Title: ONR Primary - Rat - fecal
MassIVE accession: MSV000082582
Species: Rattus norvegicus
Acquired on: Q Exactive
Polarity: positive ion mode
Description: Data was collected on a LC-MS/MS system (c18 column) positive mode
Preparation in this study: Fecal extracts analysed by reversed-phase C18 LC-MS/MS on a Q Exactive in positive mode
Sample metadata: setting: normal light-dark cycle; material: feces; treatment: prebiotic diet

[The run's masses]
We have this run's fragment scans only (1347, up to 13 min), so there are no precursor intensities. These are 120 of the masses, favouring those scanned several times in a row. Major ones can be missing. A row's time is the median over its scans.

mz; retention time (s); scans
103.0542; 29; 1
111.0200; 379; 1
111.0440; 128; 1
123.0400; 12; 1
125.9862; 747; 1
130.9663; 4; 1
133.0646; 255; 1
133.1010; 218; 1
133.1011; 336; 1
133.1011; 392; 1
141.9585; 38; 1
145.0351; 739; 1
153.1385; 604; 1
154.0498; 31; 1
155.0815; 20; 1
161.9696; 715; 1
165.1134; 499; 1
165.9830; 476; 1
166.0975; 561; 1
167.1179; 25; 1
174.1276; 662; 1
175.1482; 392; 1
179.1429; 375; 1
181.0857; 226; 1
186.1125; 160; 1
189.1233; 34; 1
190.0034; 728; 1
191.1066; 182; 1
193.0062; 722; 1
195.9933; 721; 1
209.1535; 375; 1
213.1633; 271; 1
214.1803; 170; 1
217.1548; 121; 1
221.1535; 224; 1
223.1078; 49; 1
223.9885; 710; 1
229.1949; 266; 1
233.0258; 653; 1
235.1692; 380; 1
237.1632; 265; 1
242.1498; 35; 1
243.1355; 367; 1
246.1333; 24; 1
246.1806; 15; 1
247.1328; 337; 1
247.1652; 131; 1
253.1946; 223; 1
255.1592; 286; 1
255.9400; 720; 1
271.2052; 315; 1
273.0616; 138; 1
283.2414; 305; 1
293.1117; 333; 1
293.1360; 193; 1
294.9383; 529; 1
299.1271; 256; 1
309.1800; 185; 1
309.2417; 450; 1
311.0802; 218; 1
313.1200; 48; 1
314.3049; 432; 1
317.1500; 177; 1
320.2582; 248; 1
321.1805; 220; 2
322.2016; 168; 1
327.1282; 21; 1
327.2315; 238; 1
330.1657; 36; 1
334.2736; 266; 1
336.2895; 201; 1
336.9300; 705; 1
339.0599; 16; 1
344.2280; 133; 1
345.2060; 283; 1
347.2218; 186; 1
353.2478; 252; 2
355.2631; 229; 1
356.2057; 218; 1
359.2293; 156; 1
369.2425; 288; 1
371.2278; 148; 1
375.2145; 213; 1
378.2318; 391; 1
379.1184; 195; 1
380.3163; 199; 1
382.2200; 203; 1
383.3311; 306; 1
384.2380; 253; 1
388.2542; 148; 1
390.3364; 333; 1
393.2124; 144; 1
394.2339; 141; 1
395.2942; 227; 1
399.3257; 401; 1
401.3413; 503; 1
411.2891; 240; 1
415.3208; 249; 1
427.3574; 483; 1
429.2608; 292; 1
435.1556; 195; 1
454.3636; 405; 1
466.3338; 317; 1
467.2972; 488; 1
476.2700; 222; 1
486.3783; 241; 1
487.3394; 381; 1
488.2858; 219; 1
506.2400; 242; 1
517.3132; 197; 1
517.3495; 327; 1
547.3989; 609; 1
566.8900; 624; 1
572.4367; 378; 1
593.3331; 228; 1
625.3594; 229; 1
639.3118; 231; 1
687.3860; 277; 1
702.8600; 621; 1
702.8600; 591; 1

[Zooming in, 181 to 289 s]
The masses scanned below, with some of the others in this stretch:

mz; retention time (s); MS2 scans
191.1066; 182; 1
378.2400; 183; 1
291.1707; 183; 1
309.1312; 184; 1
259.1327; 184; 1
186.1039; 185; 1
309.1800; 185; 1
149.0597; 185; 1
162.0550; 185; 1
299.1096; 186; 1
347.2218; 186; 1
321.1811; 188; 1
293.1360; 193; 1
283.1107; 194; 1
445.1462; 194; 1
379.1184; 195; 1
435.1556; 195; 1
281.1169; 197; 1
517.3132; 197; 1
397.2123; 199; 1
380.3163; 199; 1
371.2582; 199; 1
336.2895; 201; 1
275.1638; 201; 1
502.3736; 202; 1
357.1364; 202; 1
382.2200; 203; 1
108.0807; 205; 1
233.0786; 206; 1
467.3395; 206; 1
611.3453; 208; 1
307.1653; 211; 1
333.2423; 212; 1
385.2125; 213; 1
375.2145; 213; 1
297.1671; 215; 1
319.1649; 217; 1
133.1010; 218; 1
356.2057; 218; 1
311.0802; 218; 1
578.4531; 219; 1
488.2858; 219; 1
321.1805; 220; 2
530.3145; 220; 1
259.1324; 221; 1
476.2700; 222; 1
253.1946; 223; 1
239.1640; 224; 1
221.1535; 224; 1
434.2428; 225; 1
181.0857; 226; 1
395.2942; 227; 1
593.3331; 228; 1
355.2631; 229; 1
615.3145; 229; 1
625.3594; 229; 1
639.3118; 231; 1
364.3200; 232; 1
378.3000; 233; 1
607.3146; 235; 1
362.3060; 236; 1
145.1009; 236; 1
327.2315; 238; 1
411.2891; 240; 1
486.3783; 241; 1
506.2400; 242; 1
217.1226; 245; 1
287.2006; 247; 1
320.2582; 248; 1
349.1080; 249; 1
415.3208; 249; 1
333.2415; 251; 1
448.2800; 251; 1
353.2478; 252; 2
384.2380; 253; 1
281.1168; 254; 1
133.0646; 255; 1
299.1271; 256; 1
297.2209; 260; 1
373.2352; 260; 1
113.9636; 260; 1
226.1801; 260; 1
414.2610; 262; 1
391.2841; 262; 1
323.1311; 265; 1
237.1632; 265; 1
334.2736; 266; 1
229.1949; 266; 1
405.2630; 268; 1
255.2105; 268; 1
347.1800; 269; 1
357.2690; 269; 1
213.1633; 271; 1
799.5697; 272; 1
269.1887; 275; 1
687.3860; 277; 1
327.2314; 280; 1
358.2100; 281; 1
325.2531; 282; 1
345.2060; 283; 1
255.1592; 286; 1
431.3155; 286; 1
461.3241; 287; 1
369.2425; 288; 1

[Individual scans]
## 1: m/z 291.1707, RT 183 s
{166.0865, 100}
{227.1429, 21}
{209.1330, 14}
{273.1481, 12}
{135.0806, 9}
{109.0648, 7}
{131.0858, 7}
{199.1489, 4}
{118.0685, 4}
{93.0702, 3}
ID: Ranked ion formulas (unconfirmed): C16H23N2O3+ 0.33. Fragments with one fitting formula: 135.0806 C9H11O+, 131.0858 C10H11+, 109.0648 C7H9O+.

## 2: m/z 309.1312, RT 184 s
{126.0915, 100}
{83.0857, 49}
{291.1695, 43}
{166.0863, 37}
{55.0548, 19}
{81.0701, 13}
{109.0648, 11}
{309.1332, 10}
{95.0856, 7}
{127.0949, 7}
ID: Tentative composition C14H22NaO6+. The call may need more than this one scan. Much of the strong signal is not assigned to this ion.

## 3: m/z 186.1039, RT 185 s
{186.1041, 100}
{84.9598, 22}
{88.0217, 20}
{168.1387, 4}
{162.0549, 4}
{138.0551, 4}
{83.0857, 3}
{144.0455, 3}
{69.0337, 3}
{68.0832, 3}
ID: Fragments with one fitting formula: 83.0857 C6H11+.

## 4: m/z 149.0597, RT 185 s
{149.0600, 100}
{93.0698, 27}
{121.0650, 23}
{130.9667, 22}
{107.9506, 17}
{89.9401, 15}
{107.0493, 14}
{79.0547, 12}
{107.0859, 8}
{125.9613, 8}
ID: Tentative composition C9H9O2+. Confidence 0.58.
Peak formulas, by exact mass:
149.0600 C9H9O2+ precursor
121.0650 C8H9O+ (loss of CO)
107.0493 C7H7O+ (loss of C2H2O)
93.0698 C7H9+ (loss of C2O2)
79.0547 C6H7+ (loss of C3H2O2)

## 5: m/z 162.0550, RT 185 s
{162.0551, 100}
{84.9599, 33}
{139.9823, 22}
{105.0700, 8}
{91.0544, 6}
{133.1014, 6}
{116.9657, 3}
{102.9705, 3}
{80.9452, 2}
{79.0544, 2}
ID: Composition C9H8NO2+; not identified further. A better scan would help confirm this.

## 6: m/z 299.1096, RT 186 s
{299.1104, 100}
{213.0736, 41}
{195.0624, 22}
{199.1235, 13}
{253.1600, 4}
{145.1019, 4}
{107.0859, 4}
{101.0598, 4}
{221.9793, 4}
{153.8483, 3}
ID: Tentatively 3R-[3R-(3R-Hydroxybutyryloxy)-butyryloxy)buteric acid, CC(O)CC(=O)OC(C)CC(=O)OC(C)CC(=O)O (C12H20O7, [M+Na]+). Confidence 0.65.
Possible structures for C12H20O7 [M+Na]+ (probability):
0.65 3R-[3R-(3R-Hydroxybutyryloxy)-butyryloxy)buteric acid, CC(O)CC(=O)OC(C)CC(=O)OC(C)CC(=O)O
0.35 not listed
Peak formulas, by exact mass:
299.1104 C12H20NaO7+ precursor
213.0736 C8H14NaO5+ (loss of C4H6O2)
195.0624 C8H12NaO4+
145.1019 C11H13+
107.0859 C8H11+
101.0598 C5H9O2+

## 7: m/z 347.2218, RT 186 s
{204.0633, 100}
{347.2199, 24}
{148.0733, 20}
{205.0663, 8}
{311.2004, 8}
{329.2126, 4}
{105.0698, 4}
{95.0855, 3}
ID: Ion C21H31O4+, likely [M+H]+ of C21H30O4; structure open.

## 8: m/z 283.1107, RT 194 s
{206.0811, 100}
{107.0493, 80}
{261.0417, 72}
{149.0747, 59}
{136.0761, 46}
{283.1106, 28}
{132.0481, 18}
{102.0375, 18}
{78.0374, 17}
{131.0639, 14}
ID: Ion C13H19N2O3S+, likely [M+H]+ of C13H18N2O3S; structure open. Confidence 0.97.
Possible structures for C13H18N2O3S [M+H]+ (probability):
0.12 O=C(CCN=C(O)Cc1ccc(O)cc1)NCCS (in silico)
0.88 not listed
Peak formulas, by exact mass:
283.1106 C13H19N2O3S+ precursor
206.0811 C11H12NO3+ (loss of C2H7NS)
149.0747 C5H13N2OS+
136.0761 C8H10NO+
132.0481 C5H10NOS+
131.0639 C5H11N2S+
107.0493 C7H7O+
102.0375 C4H8NS+
78.0374 C2H8NS+

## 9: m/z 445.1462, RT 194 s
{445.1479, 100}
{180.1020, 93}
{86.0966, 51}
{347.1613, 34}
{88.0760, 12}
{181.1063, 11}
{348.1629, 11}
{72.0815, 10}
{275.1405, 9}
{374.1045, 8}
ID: Fragments with one fitting formula: 88.0760 C4H10NO+, 86.0966 C5H12N+. Possible markers: 86.0966 (leucine or isoleucine immonium).

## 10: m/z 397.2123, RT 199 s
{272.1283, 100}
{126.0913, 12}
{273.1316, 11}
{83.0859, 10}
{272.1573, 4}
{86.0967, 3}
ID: Tentative composition C23H29N2O4+. Confidence 0.67.
Peak formulas, by exact mass:
272.1283 C16H18NO3+
126.0913 C7H12NO+
83.0859 C6H11+

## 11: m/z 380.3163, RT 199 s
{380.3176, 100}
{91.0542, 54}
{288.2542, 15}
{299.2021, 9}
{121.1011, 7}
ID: Composition C23H42NO3+; not identified further. Confidence 0.92.
Peak formulas, by exact mass:
380.3176 C23H42NO3+ precursor
288.2542 C16H34NO3+ (loss of C7H8)
121.1011 C9H13+
91.0542 C7H7+

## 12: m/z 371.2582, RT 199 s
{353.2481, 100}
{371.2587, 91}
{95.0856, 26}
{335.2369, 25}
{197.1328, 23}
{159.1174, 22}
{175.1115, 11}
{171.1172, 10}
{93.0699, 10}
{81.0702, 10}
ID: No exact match. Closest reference: Muricholic acid, CC(CCC(=O)O)C1CCC2C3C(O)C(O)C4CC(O)CCC4(C)C3CCC12C ([M+H-2H2O]+ 373.2737), shifted by -2.0157 (-H2). Ion formula C24H35O3+. The link is tentative.
Peak formulas, by exact mass:
371.2587 C24H35O3+ precursor
353.2481 C24H33O2+ (loss of H2O)
335.2369 C24H31O+ (loss of 2 H2O)
197.1328 C15H17+
175.1115 C12H15O+
171.1172 C13H15+
159.1174 C12H15+
95.0856 C7H11+
93.0699 C7H9+
81.0702 C6H9+

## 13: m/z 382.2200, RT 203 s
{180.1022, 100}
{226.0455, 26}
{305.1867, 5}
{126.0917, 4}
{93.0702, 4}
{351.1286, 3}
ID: Ranked ion formulas (unconfirmed): C18H33NNaO6+ 0.12.

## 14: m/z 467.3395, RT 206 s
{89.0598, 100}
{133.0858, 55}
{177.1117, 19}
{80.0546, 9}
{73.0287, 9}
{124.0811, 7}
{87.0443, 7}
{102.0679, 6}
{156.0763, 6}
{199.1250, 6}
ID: Ranked ion formulas (unconfirmed): C24H51O6S+ 0.11. Fragments with one fitting formula: 156.0763 C6H10N3O2+, 133.0858 C6H13O3+, 89.0598 C4H9O2+, 87.0443 C4H7O2+, 73.0287 C3H5O2+. Possible markers: 133.0858 (polyethylene glycol unit), 89.0598 (polyethylene glycol unit).

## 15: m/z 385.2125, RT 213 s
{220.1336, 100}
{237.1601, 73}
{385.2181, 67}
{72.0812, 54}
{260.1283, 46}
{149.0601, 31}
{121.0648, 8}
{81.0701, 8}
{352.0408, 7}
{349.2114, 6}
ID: Ranked ion formulas (unconfirmed): C22H29N2O4+ 0.67. The first would be C22H28N2O4 as [M+H]+. Under C22H29N2O4+: fragments: 260.1283 C15H18NO3+, 237.1601 C13H21N2O2+, 220.1336 C13H18NO2+, 149.0601 C9H9O2+, 121.0648 C8H9O+, 81.0701 C6H9+, 72.0812 C4H10N+.

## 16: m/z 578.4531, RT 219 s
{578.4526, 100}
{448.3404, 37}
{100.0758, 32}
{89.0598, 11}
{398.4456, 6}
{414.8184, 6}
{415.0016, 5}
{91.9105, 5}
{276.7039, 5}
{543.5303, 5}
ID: Ion C33H60N3O5+, likely [M+H]+ of C33H59N3O5; structure open.

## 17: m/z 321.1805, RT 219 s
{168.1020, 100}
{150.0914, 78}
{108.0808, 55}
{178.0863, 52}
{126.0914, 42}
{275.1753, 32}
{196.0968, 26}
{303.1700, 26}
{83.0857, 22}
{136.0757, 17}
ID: Ion C17H25N2O4+, likely [M+H]+ of C17H24N2O4; structure open. Confidence 0.92.
Peak formulas, by exact mass:
303.1700 C17H23N2O3+ (loss of H2O)
275.1753 C16H23N2O2+ (loss of CH2O2)
196.0968 C10H14NO3+
178.0863 C10H12NO2+
168.1020 C9H14NO2+
150.0914 C9H12NO+
136.0757 C8H10NO+
126.0914 C7H12NO+
108.0808 C7H10N+
83.0857 C6H11+

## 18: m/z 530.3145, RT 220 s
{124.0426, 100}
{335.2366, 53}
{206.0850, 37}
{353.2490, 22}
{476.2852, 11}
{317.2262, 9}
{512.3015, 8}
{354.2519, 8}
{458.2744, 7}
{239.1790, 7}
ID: Tentative composition C27H48NO7S+. The call may need more than this one scan. Confidence 0.59.
Peak formulas, by exact mass:
476.2852 C27H42NO4S+ (loss of 3 H2O)
458.2744 C27H40NO3S+
353.2490 C24H33O2+
335.2366 C24H31O+
317.2262 C24H29+
239.1790 C18H23+
206.0850 C8H16NO3S+
124.0426 C3H10NO2S+

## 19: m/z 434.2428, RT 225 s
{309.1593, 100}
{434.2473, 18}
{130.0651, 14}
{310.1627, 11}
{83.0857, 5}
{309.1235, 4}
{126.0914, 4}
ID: Ranked ion formulas (unconfirmed): C26H32N3O3+ 0.26. Fragments with one fitting formula: 130.0651 C9H8N+.

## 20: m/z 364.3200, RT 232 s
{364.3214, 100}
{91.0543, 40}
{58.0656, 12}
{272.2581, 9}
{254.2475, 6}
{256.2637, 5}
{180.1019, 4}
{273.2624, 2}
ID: Tentatively benzoxonium chloride, CCCCCCCCCCCC[N+](CCO)(CCO)Cc1ccccc1 or a related isomer (C23H42NO2, [M]+). Confidence 0.59. Likely class: Benzene and substituted derivatives.
Peak formulas, by exact mass:
364.3214 C23H42NO2+ precursor
272.2581 C16H34NO2+ (loss of C7H8)
256.2637 C16H34NO+
254.2475 C16H32NO+
180.1019 C10H14NO2+
91.0543 C7H7+
58.0656 C3H8N+

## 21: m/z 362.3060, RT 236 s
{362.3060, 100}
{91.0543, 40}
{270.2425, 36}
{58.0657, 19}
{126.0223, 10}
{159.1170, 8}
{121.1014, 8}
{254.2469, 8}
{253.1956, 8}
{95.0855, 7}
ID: Likely C[N+](C)(CCCCCCCCCCCCCC(=O)O)Cc1ccccc1 or a close isomer (C23H40NO2, [M]+). Confidence 0.72. Likely class: Benzene and substituted derivatives.
Peak formulas, by exact mass:
362.3060 C23H40NO2+ precursor
270.2425 C16H32NO2+ (loss of C7H8)
159.1170 C12H15+
121.1014 C9H13+
95.0855 C7H11+
91.0543 C7H7+
58.0657 C3H8N+

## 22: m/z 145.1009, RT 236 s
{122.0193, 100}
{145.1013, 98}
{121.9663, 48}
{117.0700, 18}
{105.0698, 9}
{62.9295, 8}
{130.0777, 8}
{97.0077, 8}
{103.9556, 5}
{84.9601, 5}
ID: Composition C11H13+; not identified further. A better scan would help confirm this. Much of the strong signal is not assigned to this ion.

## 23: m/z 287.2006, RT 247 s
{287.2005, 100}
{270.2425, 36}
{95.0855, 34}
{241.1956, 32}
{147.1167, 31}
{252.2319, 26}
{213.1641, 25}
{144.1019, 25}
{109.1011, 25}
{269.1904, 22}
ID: Composition C19H27O2+; not identified further. Confidence 1.00.
Peak formulas, by exact mass:
287.2005 C19H27O2+ precursor
269.1904 C19H25O+ (loss of H2O)
241.1956 C18H25+ (loss of CH2O2)
213.1641 C16H21+ (loss of C3H6O2)
147.1167 C11H15+
109.1011 C8H13+
95.0855 C7H11+

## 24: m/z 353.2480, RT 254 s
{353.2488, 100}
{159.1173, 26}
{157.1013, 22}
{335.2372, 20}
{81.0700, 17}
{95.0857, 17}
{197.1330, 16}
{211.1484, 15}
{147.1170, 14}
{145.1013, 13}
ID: Composition C24H33O2+; not identified further. Confidence 0.99. Likely class: Steroids and steroid derivatives. Possibly formed in the source.
Peak formulas, by exact mass:
353.2488 C24H33O2+ precursor
335.2372 C24H31O+ (loss of H2O)
211.1484 C16H19+
197.1330 C15H17+
159.1173 C12H15+
157.1013 C12H13+
147.1170 C11H15+
145.1013 C11H13+
95.0857 C7H11+
81.0700 C6H9+

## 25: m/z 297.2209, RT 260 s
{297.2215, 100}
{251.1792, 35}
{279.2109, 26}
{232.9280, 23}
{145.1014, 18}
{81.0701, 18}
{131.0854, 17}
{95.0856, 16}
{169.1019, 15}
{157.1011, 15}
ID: Tentative composition C21H29O+. Confidence 0.53.
Peak formulas, by exact mass:
297.2215 C21H29O+ precursor
279.2109 C21H27+ (loss of H2O)
251.1792 C19H23+ (loss of C2H6O)
169.1019 C13H13+
157.1011 C12H13+
145.1014 C11H13+
131.0854 C10H11+
95.0856 C7H11+
81.0701 C6H9+

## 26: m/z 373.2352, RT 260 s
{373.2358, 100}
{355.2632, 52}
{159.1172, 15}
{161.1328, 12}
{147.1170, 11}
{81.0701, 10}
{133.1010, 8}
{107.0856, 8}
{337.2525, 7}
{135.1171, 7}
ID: Tentative composition C21H34NaO4+. Confidence 0.50.
Possible structures for C21H34O4 [M+Na]+ (probability):
0.38 Tetrahydrocorticosterone, CC12CC(O)C3C(CCC4CC(O)CCC43C)C1CCC2C(=O)CO
0.62 not listed
Peak formulas, by exact mass:
373.2358 C21H34NaO4+ precursor
161.1328 C12H17+
159.1172 C12H15+
147.1170 C11H15+
135.1171 C10H15+
133.1010 C10H13+
107.0856 C8H11+
81.0701 C6H9+

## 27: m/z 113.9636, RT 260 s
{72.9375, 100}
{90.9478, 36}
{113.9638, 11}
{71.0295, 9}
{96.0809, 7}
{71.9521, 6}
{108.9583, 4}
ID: Likely iron adduct ion: FeC2H4NO+. Confidence 0.97.

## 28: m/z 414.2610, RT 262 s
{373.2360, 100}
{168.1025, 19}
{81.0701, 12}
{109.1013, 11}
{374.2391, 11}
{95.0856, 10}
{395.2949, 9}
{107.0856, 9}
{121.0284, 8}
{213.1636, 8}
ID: Ranked ion formulas (unconfirmed): C18H41NO7P+ 0.13. Fragments with one fitting formula: 168.1025 C9H14NO2+, 109.1013 C8H13+, 107.0856 C8H11+, 95.0856 C7H11+, 81.0701 C6H9+.

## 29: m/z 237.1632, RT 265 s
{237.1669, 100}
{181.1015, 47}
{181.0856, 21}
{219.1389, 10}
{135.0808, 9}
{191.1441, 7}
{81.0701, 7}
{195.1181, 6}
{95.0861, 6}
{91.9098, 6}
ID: Precursor loses C4H8 to 181.1015. Fragments with one fitting formula: 95.0861 C7H11+, 81.0701 C6H9+.

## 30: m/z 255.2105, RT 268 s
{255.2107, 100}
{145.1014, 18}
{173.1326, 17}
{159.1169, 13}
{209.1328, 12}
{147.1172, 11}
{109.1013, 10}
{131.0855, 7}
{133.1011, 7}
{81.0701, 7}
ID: Composition C19H27+; not identified further. Confidence 1.00.
Possible structures for C19H30O2 [M+H-2H2O]+ (probability):
0.06 CC12C=CCC1C1C(O)CC3CC(O)CCC3(C)C1CC2
0.05 CC12CCC3C(CCC4CC(O)CCC43C)C1=CCC2O
0.89 not listed
Peak formulas, by exact mass:
255.2107 C19H27+ precursor
173.1326 C13H17+ (loss of C6H10)
159.1169 C12H15+ (loss of C7H12)
147.1172 C11H15+
145.1014 C11H13+
133.1011 C10H13+
131.0855 C10H11+
109.1013 C8H13+
81.0701 C6H9+

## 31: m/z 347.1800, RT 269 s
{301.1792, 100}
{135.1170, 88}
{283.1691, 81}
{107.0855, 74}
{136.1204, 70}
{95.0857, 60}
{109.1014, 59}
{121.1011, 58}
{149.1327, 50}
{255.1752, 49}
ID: Fragments with one fitting formula: 149.1327 C11H17+, 135.1170 C10H15+, 121.1011 C9H13+, 109.1014 C8H13+, 107.0855 C8H11+, 95.0857 C7H11+.

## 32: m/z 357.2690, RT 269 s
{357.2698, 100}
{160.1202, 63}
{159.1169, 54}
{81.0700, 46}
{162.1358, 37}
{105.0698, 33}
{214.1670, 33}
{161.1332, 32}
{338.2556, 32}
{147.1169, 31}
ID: Fragments with one fitting formula: 147.1169 C11H15+, 105.0698 C8H9+, 81.0700 C6H9+.

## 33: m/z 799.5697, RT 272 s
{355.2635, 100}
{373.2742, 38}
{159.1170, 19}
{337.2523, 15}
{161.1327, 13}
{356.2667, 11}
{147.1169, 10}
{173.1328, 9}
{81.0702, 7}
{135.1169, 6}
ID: Tentative composition C48H79O9+. This ion alone may not settle the call. Confidence 0.67.
Peak formulas, by exact mass:
373.2742 C24H37O3+
355.2635 C24H35O2+
337.2523 C24H33O+
173.1328 C13H17+
161.1327 C12H17+
159.1170 C12H15+
147.1169 C11H15+
135.1169 C10H15+
81.0702 C6H9+

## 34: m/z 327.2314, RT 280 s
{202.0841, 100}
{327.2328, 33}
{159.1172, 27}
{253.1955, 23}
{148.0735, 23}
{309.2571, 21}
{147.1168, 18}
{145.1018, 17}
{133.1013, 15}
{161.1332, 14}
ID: Composition C22H31O2+; not identified further. Confidence 1.00.
Peak formulas, by exact mass:
327.2328 C22H31O2+ precursor
253.1955 C19H25+ (loss of C3H6O2)
161.1332 C12H17+
159.1172 C12H15+
147.1168 C11H15+
145.1018 C11H13+
133.1013 C10H13+

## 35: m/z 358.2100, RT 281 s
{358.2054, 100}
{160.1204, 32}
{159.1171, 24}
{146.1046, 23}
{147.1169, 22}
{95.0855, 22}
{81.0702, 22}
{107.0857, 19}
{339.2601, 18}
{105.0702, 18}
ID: Fragments with one fitting formula: 159.1171 C12H15+, 147.1169 C11H15+, 107.0857 C8H11+, 105.0702 C8H9+, 95.0855 C7H11+, 81.0702 C6H9+.

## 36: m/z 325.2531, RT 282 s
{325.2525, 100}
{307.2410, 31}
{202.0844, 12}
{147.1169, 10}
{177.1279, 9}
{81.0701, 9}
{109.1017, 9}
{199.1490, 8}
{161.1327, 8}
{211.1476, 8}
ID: Tentative composition C23H33O+. A better scan would help confirm this. Confidence 0.89.
Possible structures for C23H34O2 [M+H-H2O]+ (probability):
0.30 CC12CCC(O)CC1=CCC1C2CCC2(C)C1CC1CCCC(=O)C12
0.12 C=CC(C)C1C(=O)CC2C3CC=C4CC(O)CCC4(C)C3CCC21C
0.06 CC(C=O)=CC1CCC2C3CC=C4CC(O)CCC4(C)C3CCC12C
0.03 C=CCC1(O)CCC2(C)C(=CCCC3C4CCC(=O)C4(C)CCC32)C1
0.03 C=C1CCC2(CCC3C4CCC5CC(=O)CCC5(C)C4CCC32C)O1
0.46 not listed
Peak formulas, by exact mass:
325.2525 C23H33O+ precursor
307.2410 C23H31+ (loss of H2O)
211.1476 C16H19+
199.1490 C15H19+
177.1279 C12H17O+
161.1327 C12H17+
147.1169 C11H15+
109.1017 C8H13+
81.0701 C6H9+

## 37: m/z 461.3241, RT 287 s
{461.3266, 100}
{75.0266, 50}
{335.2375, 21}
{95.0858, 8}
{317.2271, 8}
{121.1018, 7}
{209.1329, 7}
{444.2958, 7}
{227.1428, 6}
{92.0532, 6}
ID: Fragments with one fitting formula: 121.1018 C9H13+, 95.0858 C7H11+.

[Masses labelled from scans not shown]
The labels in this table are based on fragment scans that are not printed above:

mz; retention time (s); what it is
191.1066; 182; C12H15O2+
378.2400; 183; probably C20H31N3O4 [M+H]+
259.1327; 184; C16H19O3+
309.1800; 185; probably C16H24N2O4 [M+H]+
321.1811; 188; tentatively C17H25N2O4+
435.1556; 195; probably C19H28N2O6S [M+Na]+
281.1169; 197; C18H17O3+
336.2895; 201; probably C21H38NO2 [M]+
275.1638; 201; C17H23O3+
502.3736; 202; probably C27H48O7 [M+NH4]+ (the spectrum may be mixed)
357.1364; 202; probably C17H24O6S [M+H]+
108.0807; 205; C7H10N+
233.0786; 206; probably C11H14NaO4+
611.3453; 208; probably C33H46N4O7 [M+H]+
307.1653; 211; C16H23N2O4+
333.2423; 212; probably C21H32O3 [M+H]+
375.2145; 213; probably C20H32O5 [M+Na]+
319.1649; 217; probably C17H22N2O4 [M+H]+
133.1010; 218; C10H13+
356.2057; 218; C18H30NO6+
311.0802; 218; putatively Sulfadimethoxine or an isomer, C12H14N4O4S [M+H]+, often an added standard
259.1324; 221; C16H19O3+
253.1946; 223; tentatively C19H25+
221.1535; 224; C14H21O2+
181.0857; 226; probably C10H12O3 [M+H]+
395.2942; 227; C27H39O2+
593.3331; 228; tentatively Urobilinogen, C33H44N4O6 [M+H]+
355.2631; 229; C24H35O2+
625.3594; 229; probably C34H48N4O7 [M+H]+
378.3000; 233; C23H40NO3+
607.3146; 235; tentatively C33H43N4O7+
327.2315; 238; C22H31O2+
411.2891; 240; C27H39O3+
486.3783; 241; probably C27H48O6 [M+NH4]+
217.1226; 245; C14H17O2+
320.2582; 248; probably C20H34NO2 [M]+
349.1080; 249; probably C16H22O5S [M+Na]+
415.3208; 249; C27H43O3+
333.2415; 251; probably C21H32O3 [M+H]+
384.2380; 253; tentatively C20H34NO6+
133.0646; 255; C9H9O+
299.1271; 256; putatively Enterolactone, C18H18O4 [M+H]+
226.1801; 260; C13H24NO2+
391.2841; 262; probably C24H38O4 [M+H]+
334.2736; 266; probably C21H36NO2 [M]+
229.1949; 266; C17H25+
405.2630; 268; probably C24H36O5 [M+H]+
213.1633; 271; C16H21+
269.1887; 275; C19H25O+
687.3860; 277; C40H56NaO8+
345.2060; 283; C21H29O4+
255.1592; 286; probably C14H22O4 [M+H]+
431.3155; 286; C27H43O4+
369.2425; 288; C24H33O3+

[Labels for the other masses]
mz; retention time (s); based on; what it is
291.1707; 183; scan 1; unassigned
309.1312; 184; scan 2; tentatively C14H22NaO6+ (the spectrum may be mixed)
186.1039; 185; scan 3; unassigned
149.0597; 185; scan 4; tentatively C9H9O2+
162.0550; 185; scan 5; probably C9H8NO2+
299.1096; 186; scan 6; tentatively 3R-[3R-(3R-Hydroxybutyryloxy)-butyryloxy)buteric acid, C12H20O7 [M+Na]+
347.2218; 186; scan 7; probably C21H30O4 [M+H]+
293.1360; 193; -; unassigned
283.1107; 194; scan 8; probably C13H18N2O3S [M+H]+
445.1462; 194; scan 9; unassigned
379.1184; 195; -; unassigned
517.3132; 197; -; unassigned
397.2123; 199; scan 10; tentatively C23H29N2O4+
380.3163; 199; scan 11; C23H42NO3+
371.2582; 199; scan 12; C24H35O3+
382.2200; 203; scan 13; unassigned
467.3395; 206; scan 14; unassigned
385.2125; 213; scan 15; unassigned
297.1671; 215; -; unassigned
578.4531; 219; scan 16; probably C33H59N3O5 [M+H]+
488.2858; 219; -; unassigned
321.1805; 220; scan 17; probably C17H24N2O4 [M+H]+
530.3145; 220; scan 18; tentatively C27H48NO7S+
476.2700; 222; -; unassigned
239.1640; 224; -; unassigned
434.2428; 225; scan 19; unassigned
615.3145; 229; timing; probably [M+Na]+ of the molecule that gives 593.3331 (tentatively Urobilinogen)
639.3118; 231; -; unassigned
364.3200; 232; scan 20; tentatively benzoxonium chloride or an isomer, C23H42NO2 [M]+, usually a lab contaminant
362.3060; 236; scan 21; likely C[N+](C)(CCCCCCCCCCCCCC(=O)O)Cc1ccccc1 or an isomer, C23H40NO2 [M]+
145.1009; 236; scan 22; probably C11H13+ (the spectrum may be mixed)
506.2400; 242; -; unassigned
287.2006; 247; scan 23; C19H27O2+
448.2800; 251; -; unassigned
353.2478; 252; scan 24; C24H33O2+
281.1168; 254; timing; probably [M+H-H2O]+ of the molecule that gives 299.1271 (putatively Enterolactone)
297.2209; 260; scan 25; tentatively C21H29O+
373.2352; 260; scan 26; tentatively C21H34NaO4+
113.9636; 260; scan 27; probably an iron adduct ion
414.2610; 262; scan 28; unassigned
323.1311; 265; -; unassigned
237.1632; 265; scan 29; unassigned
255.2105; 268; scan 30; C19H27+
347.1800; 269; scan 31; unassigned
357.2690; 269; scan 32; unassigned
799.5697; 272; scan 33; tentatively C48H79O9+
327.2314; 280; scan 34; C22H31O2+
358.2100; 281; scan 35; unassigned
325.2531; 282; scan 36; tentatively C23H33O+
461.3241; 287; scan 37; unassigned

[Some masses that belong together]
- At 228 s, 2 masses probably come from one molecule, tentatively Urobilinogen (C33H44N4O6): 593.3331 [M+H]+ and 615.3145 [M+Na]+.
- At 256 s, 2 masses probably come from one molecule, putatively Enterolactone (C18H18O4): 299.1271 [M+H]+ and 281.1168 [M+H-H2O]+.